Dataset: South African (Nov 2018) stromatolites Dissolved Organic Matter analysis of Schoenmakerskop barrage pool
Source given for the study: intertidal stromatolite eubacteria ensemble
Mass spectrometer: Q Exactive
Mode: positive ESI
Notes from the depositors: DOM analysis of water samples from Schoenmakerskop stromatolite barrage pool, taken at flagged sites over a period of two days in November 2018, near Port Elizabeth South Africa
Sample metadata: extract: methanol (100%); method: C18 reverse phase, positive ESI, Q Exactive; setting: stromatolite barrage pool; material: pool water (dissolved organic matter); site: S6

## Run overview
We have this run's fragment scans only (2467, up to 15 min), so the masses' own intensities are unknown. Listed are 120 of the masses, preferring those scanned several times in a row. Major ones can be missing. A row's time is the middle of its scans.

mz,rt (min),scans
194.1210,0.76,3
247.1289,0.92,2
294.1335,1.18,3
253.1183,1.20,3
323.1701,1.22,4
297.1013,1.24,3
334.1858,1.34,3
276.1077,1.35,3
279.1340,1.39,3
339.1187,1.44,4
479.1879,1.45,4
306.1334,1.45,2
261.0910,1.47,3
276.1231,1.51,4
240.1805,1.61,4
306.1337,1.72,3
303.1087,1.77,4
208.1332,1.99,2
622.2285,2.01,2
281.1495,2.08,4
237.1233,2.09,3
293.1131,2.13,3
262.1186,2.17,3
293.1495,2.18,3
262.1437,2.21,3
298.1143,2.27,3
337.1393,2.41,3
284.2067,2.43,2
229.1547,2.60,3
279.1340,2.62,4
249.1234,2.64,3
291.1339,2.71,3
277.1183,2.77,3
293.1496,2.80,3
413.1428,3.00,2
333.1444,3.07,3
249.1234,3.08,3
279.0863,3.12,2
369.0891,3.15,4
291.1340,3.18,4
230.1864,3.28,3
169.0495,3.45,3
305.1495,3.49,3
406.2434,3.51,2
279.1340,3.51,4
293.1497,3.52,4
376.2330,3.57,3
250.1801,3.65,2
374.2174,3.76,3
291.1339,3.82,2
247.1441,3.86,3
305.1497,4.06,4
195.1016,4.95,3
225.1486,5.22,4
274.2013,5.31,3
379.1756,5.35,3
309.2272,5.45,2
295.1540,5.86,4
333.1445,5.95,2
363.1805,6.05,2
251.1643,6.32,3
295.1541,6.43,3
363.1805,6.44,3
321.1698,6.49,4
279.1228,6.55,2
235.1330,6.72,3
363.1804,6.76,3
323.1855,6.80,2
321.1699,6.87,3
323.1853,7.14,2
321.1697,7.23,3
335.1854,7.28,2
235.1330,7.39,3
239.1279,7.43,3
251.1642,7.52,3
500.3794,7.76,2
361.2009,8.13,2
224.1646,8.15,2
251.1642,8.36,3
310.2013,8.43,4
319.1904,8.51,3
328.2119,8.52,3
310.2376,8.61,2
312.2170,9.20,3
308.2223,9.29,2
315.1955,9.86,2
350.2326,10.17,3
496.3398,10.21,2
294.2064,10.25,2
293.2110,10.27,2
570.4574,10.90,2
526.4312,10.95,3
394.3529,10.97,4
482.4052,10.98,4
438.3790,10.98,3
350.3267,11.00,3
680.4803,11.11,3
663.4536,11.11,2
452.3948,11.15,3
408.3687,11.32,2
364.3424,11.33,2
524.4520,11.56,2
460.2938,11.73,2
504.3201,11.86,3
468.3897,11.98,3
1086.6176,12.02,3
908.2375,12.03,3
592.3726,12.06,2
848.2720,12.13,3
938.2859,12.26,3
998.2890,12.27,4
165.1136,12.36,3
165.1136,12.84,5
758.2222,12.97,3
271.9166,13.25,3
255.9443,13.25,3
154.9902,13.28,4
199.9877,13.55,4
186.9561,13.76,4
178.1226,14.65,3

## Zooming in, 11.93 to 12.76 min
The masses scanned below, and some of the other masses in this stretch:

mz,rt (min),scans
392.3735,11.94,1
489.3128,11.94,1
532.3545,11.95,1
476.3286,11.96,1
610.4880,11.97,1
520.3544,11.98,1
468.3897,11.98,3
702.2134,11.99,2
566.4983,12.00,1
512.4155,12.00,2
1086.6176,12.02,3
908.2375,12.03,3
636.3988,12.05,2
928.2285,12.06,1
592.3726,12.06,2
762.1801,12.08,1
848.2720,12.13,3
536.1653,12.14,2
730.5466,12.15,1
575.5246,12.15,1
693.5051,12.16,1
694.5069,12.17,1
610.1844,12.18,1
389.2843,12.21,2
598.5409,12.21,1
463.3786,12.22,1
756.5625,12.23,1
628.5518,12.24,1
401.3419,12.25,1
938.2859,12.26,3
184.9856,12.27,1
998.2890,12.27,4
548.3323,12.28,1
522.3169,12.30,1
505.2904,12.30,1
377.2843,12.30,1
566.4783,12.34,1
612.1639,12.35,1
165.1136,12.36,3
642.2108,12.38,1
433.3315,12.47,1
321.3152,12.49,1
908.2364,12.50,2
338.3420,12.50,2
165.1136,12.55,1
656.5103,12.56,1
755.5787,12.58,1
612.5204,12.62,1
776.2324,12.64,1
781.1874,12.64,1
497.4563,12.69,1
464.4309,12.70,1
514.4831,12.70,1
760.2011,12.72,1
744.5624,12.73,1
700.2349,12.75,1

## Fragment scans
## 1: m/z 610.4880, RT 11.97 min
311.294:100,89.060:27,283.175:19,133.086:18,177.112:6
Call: Likely formula C32H64O9 ([M+NH4]+, ion C32H68NO9+).
Assigned peaks: m/z 283.175 C12H27O7+; m/z 311.294 C20H39O2+
Structure candidates for C32H64O9 [M+NH4]+, most likely first: CCCCCCCCCCCCCCCCCC(=O)OCCOCCOCCOCCOCCOCCOCCO, p=0.48; not listed, p=0.52

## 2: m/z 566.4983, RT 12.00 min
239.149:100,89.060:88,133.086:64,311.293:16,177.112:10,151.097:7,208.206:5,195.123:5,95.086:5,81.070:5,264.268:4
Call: By mass alone: 151.097 C6H15O4+, 89.060 C4H9O2+.

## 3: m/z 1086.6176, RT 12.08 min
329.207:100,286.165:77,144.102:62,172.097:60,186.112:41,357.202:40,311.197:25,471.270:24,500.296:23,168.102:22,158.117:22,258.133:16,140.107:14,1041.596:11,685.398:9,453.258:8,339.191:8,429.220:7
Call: [M+NH4]+ of C51H84N6O18; a weak lead is CCC1NC(=O)C(C)OC(=O)C(C(C)C)NC(=O)C(C(C)C)OC(=O)C(C(C)C)NC(=O)C(C)OC(=O)C(C(C)C)NC(=O)C(C(C)C)OC(=O)C(C(C)C)NC(=O)C(C)OC(=O)C(C)NC(=O)C(C(C)C)OC1=O or something close to it. Likely class: Peptidomimetics.
Assigned peaks: m/z 140.107 C8H14NO+; m/z 144.102 C7H14NO2+; m/z 158.117 C8H16NO2+; m/z 168.102 C9H14NO2+; m/z 172.097 C8H14NO3+; m/z 186.112 C9H16NO3+; m/z 258.133 C12H20NO5+; m/z 286.165 C14H24NO5+; m/z 311.197 C16H27N2O4+; m/z 329.207 C16H29N2O5+; m/z 339.191 C17H27N2O5+; m/z 357.202 C17H29N2O6+; m/z 1041.596 C50H85N6O17+ loss of CH3NO

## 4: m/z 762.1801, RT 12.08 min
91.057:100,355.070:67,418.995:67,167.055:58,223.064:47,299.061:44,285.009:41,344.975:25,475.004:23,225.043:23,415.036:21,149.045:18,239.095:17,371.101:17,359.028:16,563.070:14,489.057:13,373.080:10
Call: Likely siloxane background ion.

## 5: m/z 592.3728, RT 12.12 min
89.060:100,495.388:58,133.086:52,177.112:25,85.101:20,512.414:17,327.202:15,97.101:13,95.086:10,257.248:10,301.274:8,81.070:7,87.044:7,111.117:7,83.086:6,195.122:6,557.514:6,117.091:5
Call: [M+NH4]+ of C26H54O11S; a weak lead is CCCCCCCCCCCCOCCOCCOCCOCCOCCOCCOCCOS(=O)(=O)O or something close to it. Likely class: Organic sulfuric acids and derivatives.
Assigned peaks: m/z 81.070 C6H9+; m/z 83.086 C6H11+; m/z 85.101 C6H13+; m/z 87.044 C4H7O2+; m/z 89.060 C4H9O2+; m/z 95.086 C7H11+; m/z 97.101 C7H13+; m/z 111.117 C8H15+; m/z 117.091 C6H13O2+; m/z 177.112 C8H17O4+; m/z 195.122 C8H19O5+; m/z 257.248 C16H33O2+; m/z 301.274 C18H37O3+; m/z 327.202 C14H31O8+; m/z 495.388 C26H55O8+ loss of H3NO3S

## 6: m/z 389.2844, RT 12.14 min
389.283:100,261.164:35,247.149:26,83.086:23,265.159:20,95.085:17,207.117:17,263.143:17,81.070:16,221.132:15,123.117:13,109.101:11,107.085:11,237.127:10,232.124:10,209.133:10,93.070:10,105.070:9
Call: Best ion formula, uncertain: C28H37O+. Likely class: Steroids and steroid derivatives. This scan alone may not settle the call.
Assigned peaks: m/z 81.070 C6H9+; m/z 83.086 C6H11+; m/z 93.070 C7H9+; m/z 95.085 C7H11+; m/z 105.070 C8H9+; m/z 107.085 C8H11+; m/z 109.101 C8H13+; m/z 123.117 C9H15+; m/z 207.117 C16H15+; m/z 209.133 C16H17+; m/z 221.132 C17H17+; m/z 232.124 C18H16+•; m/z 237.127 C17H17O+; m/z 247.149 C19H19+; m/z 261.164 C20H21+; m/z 263.143 C19H19O+; m/z 265.159 C19H21O+; m/z 389.283 C28H37O+ (precursor)

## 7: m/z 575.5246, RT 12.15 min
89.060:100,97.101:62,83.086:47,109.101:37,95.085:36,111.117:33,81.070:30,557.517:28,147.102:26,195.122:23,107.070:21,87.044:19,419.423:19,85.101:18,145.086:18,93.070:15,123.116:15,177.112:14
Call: Level 4: C34H70O6 | [M+H]+.
Assigned peaks: m/z 81.070 C6H9+; m/z 83.086 C6H11+; m/z 85.101 C6H13+; m/z 87.044 C4H7O2+; m/z 93.070 C7H9+; m/z 95.085 C7H11+; m/z 97.101 C7H13+; m/z 107.070 C4H11O3+; m/z 109.101 C8H13+; m/z 111.117 C8H15+; m/z 123.116 C9H15+; m/z 145.086 C7H13O3+; m/z 147.102 C7H15O3+; m/z 195.122 C8H19O5+

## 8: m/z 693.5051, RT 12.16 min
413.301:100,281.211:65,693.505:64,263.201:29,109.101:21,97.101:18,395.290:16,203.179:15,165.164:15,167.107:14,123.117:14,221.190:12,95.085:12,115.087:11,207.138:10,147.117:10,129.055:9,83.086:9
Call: Best ion formula, uncertain: C39H69N2O8+. This scan alone may not settle the call.
Assigned peaks: m/z 83.086 C6H11+; m/z 95.085 C7H11+; m/z 97.101 C7H13+; m/z 109.101 C8H13+; m/z 115.087 C5H11N2O+; m/z 123.117 C9H15+; m/z 129.055 C6H9O3+; m/z 147.117 C11H15+; m/z 165.164 C12H21+; m/z 167.107 C10H15O2+; m/z 203.179 C15H23+; m/z 207.138 C13H19O2+; m/z 221.190 C15H25O+; m/z 263.201 C17H27O2+; m/z 281.211 C17H29O3+; m/z 395.290 C22H39N2O4+; m/z 413.301 C22H41N2O5+; m/z 693.505 C39H69N2O8+ (precursor)

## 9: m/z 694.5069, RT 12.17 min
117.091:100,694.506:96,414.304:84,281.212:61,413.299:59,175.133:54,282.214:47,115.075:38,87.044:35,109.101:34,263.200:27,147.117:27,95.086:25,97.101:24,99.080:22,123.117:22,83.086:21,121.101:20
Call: By mass alone: 147.117 C11H15+, 123.117 C9H15+, 117.091 C6H13O2+, 115.075 C6H11O2+, 109.101 C8H13+, 99.080 C6H11O+, 97.101 C7H13+, 95.086 C7H11+, 87.044 C4H7O2+, 83.086 C6H11+.

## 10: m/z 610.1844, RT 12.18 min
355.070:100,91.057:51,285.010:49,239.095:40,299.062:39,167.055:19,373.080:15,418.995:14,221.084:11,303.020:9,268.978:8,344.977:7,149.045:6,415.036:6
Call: Likely siloxane background ion.

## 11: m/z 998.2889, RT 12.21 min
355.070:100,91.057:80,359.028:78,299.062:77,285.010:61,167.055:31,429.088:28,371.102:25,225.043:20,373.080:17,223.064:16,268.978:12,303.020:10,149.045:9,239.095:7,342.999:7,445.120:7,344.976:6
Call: Likely siloxane background ion.

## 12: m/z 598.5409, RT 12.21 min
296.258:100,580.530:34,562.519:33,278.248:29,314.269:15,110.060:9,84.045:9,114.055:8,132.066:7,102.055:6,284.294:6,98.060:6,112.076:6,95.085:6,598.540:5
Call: A weak lead: Cer 36:1;O4, C36H71NO5, [M+H]+.
Assigned peaks: m/z 84.045 C4H6NO+; m/z 95.085 C7H11+; m/z 98.060 C5H8NO+; m/z 102.055 C4H8NO2+; m/z 110.060 C6H8NO+; m/z 112.076 C6H10NO+; m/z 114.055 C5H8NO2+; m/z 132.066 C5H10NO3+; m/z 278.248 C18H32NO+; m/z 284.294 C18H38NO+; m/z 296.258 C18H34NO2+; m/z 314.269 C18H36NO3+; m/z 562.519 C36H68NO3+ loss of 2 H2O; m/z 580.530 C36H70NO4+ loss of H2O; m/z 598.540 C36H72NO5+ (precursor)

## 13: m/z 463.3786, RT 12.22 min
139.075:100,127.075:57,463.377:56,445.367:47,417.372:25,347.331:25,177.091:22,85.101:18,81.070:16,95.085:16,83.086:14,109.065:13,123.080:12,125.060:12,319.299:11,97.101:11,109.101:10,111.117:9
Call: The ion is C29H51O4+.
Assigned peaks: m/z 81.070 C6H9+; m/z 83.086 C6H11+; m/z 85.101 C6H13+; m/z 95.085 C7H11+; m/z 97.101 C7H13+; m/z 109.065 C7H9O+; m/z 109.101 C8H13+; m/z 111.117 C8H15+; m/z 125.060 C7H9O2+; m/z 127.075 C7H11O2+; m/z 139.075 C8H11O2+; m/z 177.091 C11H13O2+; m/z 319.299 C22H39O+; m/z 347.331 C24H43O+; m/z 417.372 C28H49O2+ loss of CH2O2; m/z 445.367 C29H49O3+ loss of H2O; m/z 463.377 C29H51O4+ (precursor)

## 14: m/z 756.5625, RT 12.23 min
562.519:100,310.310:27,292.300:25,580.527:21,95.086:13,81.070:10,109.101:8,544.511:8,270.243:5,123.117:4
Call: [M+H]+ of C42H77NO10; a weak lead is CCCCC=CCCCCCCCCC(O)C(=O)NC(COC1OC(C(=O)O)C(O)C(O)C1O)C(O)CCCCCCCCCC=CCCCCCC or something close to it. Likely class: Sphingolipids.
Assigned peaks: m/z 81.070 C6H9+; m/z 95.086 C7H11+; m/z 109.101 C8H13+; m/z 123.117 C9H15+; m/z 270.243 C16H32NO2+; m/z 292.300 C20H38N+; m/z 310.310 C20H40NO+; m/z 562.519 C36H68NO3+
Structure candidates for C42H77NO10 [M+H]+, most likely first: CCCCC=CCCCCCCCCC(O)C(=O)NC(COC1OC(C(=O)O)C(O)C(O)C1O)C(O)CCCCCCCCCC=CCCCCCC, p=0.20; not listed, p=0.80

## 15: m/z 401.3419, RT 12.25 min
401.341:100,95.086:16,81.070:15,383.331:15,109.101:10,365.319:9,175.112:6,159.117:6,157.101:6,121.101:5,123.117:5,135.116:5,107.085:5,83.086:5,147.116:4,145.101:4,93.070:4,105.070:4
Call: [M+H]+ of C27H44O2; probably 7-Oxocholesterol, CC(C)CCCC(C)C1CCC2C3C(=O)C=C4CC(O)CCC4(C)C3CCC12C or a near isomer. Likely class: Steroids and steroid derivatives.
Assigned peaks: m/z 81.070 C6H9+; m/z 83.086 C6H11+; m/z 93.070 C7H9+; m/z 95.086 C7H11+; m/z 105.070 C8H9+; m/z 107.085 C8H11+; m/z 109.101 C8H13+; m/z 123.117 C9H15+; m/z 135.116 C10H15+; m/z 145.101 C11H13+; m/z 147.116 C11H15+; m/z 157.101 C12H13+; m/z 159.117 C12H15+; m/z 175.112 C12H15O+; m/z 365.319 C27H41+ loss of 2 H2O; m/z 383.331 C27H43O+ loss of H2O; m/z 401.341 C27H45O2+ (precursor)
Structure candidates for C27H44O2 [M+H]+, most likely first: 7-Oxocholesterol, CC(C)CCCC(C)C1CCC2C3C(=O)C=C4CC(O)CCC4(C)C3CCC12C, p=0.44; CC(C)CCCC(C)C1CCC2C3C(=O)C4OC45CCCCC5(C)C3CCC12C, p=0.06; 7-Dehydrocholesterol 5,6-oxide, CC(C)CCCC(C)C1CCC2C3=CC4OC45CC(O)CCC5(C)C3CCC21C, p=0.04; not listed, p=0.46

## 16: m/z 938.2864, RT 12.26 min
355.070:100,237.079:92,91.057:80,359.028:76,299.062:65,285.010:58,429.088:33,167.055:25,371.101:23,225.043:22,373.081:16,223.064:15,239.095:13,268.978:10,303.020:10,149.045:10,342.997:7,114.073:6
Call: Likely siloxane background ion.

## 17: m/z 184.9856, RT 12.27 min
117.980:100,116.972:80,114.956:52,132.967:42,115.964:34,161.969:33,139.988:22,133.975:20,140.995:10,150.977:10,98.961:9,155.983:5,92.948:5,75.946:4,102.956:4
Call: Likely inorganic or metal-containing ion.

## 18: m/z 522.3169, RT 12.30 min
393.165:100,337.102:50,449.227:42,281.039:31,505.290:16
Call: Best ion formula, uncertain: C29H49NO3PS+. This ion alone may not settle the call.
Assigned peaks: m/z 337.102 C17H22O3PS+; m/z 393.165 C21H30O3PS+; m/z 449.227 C25H38O3PS+ loss of C4H11N; m/z 505.290 C29H46O3PS+ loss of NH3

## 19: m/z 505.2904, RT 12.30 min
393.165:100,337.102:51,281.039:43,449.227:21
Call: Best ion formula, uncertain: C29H46O3PS+.
Assigned peaks: m/z 281.039 C13H14O3PS+; m/z 337.102 C17H22O3PS+; m/z 393.165 C21H30O3PS+; m/z 449.227 C25H38O3PS+ loss of C4H8
Structure candidates for C29H45O3PS [M+H]+, most likely first: CSP(=O)(Oc1ccc(C(C)(C)C)cc1C(C)(C)C)Oc1ccc(C(C)(C)C)cc1C(C)(C)C (in silico), p=0.16; not listed, p=0.84

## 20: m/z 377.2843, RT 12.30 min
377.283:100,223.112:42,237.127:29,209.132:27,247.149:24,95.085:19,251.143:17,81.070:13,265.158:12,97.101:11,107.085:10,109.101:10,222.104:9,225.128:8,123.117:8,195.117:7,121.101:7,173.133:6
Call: Best ion formula, uncertain: C27H37O+. This scan alone may not settle the call.
Assigned peaks: m/z 81.070 C6H9+; m/z 95.085 C7H11+; m/z 97.101 C7H13+; m/z 107.085 C8H11+; m/z 109.101 C8H13+; m/z 123.117 C9H15+; m/z 173.133 C13H17+; m/z 195.117 C15H15+; m/z 209.132 C16H17+; m/z 222.104 C16H14O+•; m/z 223.112 C16H15O+; m/z 225.128 C16H17O+; m/z 237.127 C17H17O+; m/z 247.149 C19H19+; m/z 251.143 C18H19O+; m/z 265.158 C19H21O+; m/z 377.283 C27H37O+ (precursor)

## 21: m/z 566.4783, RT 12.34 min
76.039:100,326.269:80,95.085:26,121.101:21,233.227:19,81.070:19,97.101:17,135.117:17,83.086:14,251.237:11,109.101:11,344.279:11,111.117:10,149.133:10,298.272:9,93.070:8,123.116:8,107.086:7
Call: The ion is C34H64NO5+. Likely class: Carboxylic acids and derivatives.
Assigned peaks: m/z 76.039 C2H6NO2+; m/z 81.070 C6H9+; m/z 83.086 C6H11+; m/z 93.070 C7H9+; m/z 95.085 C7H11+; m/z 97.101 C7H13+; m/z 107.086 C8H11+; m/z 109.101 C8H13+; m/z 111.117 C8H15+; m/z 123.116 C9H15+; m/z 135.117 C10H15+; m/z 149.133 C11H17+; m/z 251.237 C17H31O+; m/z 326.269 C19H36NO3+; m/z 344.279 C19H38NO4+

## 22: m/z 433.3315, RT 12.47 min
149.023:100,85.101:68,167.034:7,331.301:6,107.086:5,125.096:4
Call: Likely formula C27H44O4 ([M+H]+, ion C27H45O4+).
Assigned peaks: m/z 85.101 C6H13+; m/z 107.086 C8H11+; m/z 125.096 C8H13O+; m/z 149.023 C8H5O3+; m/z 167.034 C8H7O4+

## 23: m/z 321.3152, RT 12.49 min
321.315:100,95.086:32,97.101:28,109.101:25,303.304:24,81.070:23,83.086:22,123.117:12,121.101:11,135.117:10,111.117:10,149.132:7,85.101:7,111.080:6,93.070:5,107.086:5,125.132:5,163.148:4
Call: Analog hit: FA 18:1 | [M+H-H2O]+ | delta +56.0626 | +C4H8. That gives C22H41O+. Suggests C4H8 more (longer chain). The link is tentative.
Assigned peaks: m/z 81.070 C6H9+; m/z 83.086 C6H11+; m/z 85.101 C6H13+; m/z 93.070 C7H9+; m/z 95.086 C7H11+; m/z 97.101 C7H13+; m/z 107.086 C8H11+; m/z 109.101 C8H13+; m/z 111.080 C7H11O+; m/z 111.117 C8H15+; m/z 123.117 C9H15+; m/z 125.132 C9H17+; m/z 135.117 C10H15+; m/z 149.132 C11H17+; m/z 163.148 C12H19+; m/z 303.304 C22H39+ loss of H2O; m/z 321.315 C22H41O+ (precursor)

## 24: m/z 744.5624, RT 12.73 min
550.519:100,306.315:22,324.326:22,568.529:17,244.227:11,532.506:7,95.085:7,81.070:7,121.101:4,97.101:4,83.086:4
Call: Likely formula C41H77NO10 ([M+H]+, ion C41H78NO10+). Likely class: Sphingolipids.
Assigned peaks: m/z 81.070 C6H9+; m/z 83.086 C6H11+; m/z 95.085 C7H11+; m/z 97.101 C7H13+; m/z 244.227 C14H30NO2+; m/z 306.315 C21H40N+; m/z 324.326 C21H42NO+; m/z 550.519 C35H68NO3+; m/z 568.529 C35H70NO4+
Structure candidates for C41H77NO10 [M+H]+, most likely first: CCCCCCCCCCCCC(O)C(=O)NC(COC1OC(C(=O)O)C(O)C(O)C1O)C(O)CCCCCCCCCC1CC1CCCCCC, p=0.50; not listed, p=0.50

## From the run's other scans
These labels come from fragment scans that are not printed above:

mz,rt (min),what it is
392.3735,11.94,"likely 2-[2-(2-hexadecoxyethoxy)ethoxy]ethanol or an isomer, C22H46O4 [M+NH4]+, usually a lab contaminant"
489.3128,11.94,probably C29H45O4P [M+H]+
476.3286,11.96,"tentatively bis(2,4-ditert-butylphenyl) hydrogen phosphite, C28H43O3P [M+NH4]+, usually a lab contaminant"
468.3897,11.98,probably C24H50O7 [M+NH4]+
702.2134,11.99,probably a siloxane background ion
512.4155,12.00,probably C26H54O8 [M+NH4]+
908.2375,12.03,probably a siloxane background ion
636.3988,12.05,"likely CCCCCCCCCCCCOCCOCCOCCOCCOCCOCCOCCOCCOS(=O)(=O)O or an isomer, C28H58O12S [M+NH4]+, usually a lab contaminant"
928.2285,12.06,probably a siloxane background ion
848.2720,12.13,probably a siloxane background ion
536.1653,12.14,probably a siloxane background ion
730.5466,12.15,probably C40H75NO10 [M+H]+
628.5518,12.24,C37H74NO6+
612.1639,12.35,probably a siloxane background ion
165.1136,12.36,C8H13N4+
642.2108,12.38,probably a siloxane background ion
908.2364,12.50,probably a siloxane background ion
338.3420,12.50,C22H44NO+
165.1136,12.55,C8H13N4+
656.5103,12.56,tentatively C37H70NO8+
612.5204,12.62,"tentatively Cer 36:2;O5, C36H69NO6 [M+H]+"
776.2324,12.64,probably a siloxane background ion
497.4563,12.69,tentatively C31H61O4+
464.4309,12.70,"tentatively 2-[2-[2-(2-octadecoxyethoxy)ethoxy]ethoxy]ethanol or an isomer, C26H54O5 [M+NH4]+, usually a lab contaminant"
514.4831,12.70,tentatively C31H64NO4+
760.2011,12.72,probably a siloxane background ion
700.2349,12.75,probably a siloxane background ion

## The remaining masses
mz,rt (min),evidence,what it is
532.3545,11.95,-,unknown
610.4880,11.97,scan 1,probably C32H64O9 [M+NH4]+
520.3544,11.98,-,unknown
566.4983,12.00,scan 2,unknown
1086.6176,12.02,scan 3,"tentatively CCC1NC(=O)C(C)OC(=O)C(C(C)C)NC(=O)C(C(C)C)OC(=O)C(C(C)C)NC(=O)C(C)OC(=O)C(C(C)C)NC(=O)C(C(C)C)OC(=O)C(C(C)C)NC(=O)C(C)OC(=O)C(C)NC(=O)C(C(C)C)OC1=O or an isomer, C51H84N6O18 [M+NH4]+"
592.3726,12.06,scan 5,"tentatively CCCCCCCCCCCCOCCOCCOCCOCCOCCOCCOCCOS(=O)(=O)O or an isomer, C26H54O11S [M+NH4]+, usually a lab contaminant"
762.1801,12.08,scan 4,probably a siloxane background ion
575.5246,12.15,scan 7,probably C34H70O6 [M+H]+
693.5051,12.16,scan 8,tentatively C39H69N2O8+
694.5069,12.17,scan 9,unknown
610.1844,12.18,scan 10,probably a siloxane background ion
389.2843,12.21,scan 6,tentatively C28H37O+
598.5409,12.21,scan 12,"tentatively Cer 36:1;O4, C36H71NO5 [M+H]+"
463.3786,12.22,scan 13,C29H51O4+
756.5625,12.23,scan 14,"tentatively CCCCC=CCCCCCCCCC(O)C(=O)NC(COC1OC(C(=O)O)C(O)C(O)C1O)C(O)CCCCCCCCCC=CCCCCCC or an isomer, C42H77NO10 [M+H]+"
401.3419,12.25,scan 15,"likely 7-Oxocholesterol or an isomer, C27H44O2 [M+H]+"
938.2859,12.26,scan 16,probably a siloxane background ion
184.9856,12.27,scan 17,probably an inorganic or metal-containing ion
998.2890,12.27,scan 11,probably a siloxane background ion
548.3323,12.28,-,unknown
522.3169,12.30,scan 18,tentatively C29H49NO3PS+
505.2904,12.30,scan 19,tentatively C29H46O3PS+
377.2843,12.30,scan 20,tentatively C27H37O+
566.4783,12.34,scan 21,C34H64NO5+
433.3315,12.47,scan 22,probably C27H44O4 [M+H]+
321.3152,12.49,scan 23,C22H41O+
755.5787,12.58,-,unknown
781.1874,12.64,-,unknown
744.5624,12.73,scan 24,probably C41H77NO10 [M+H]+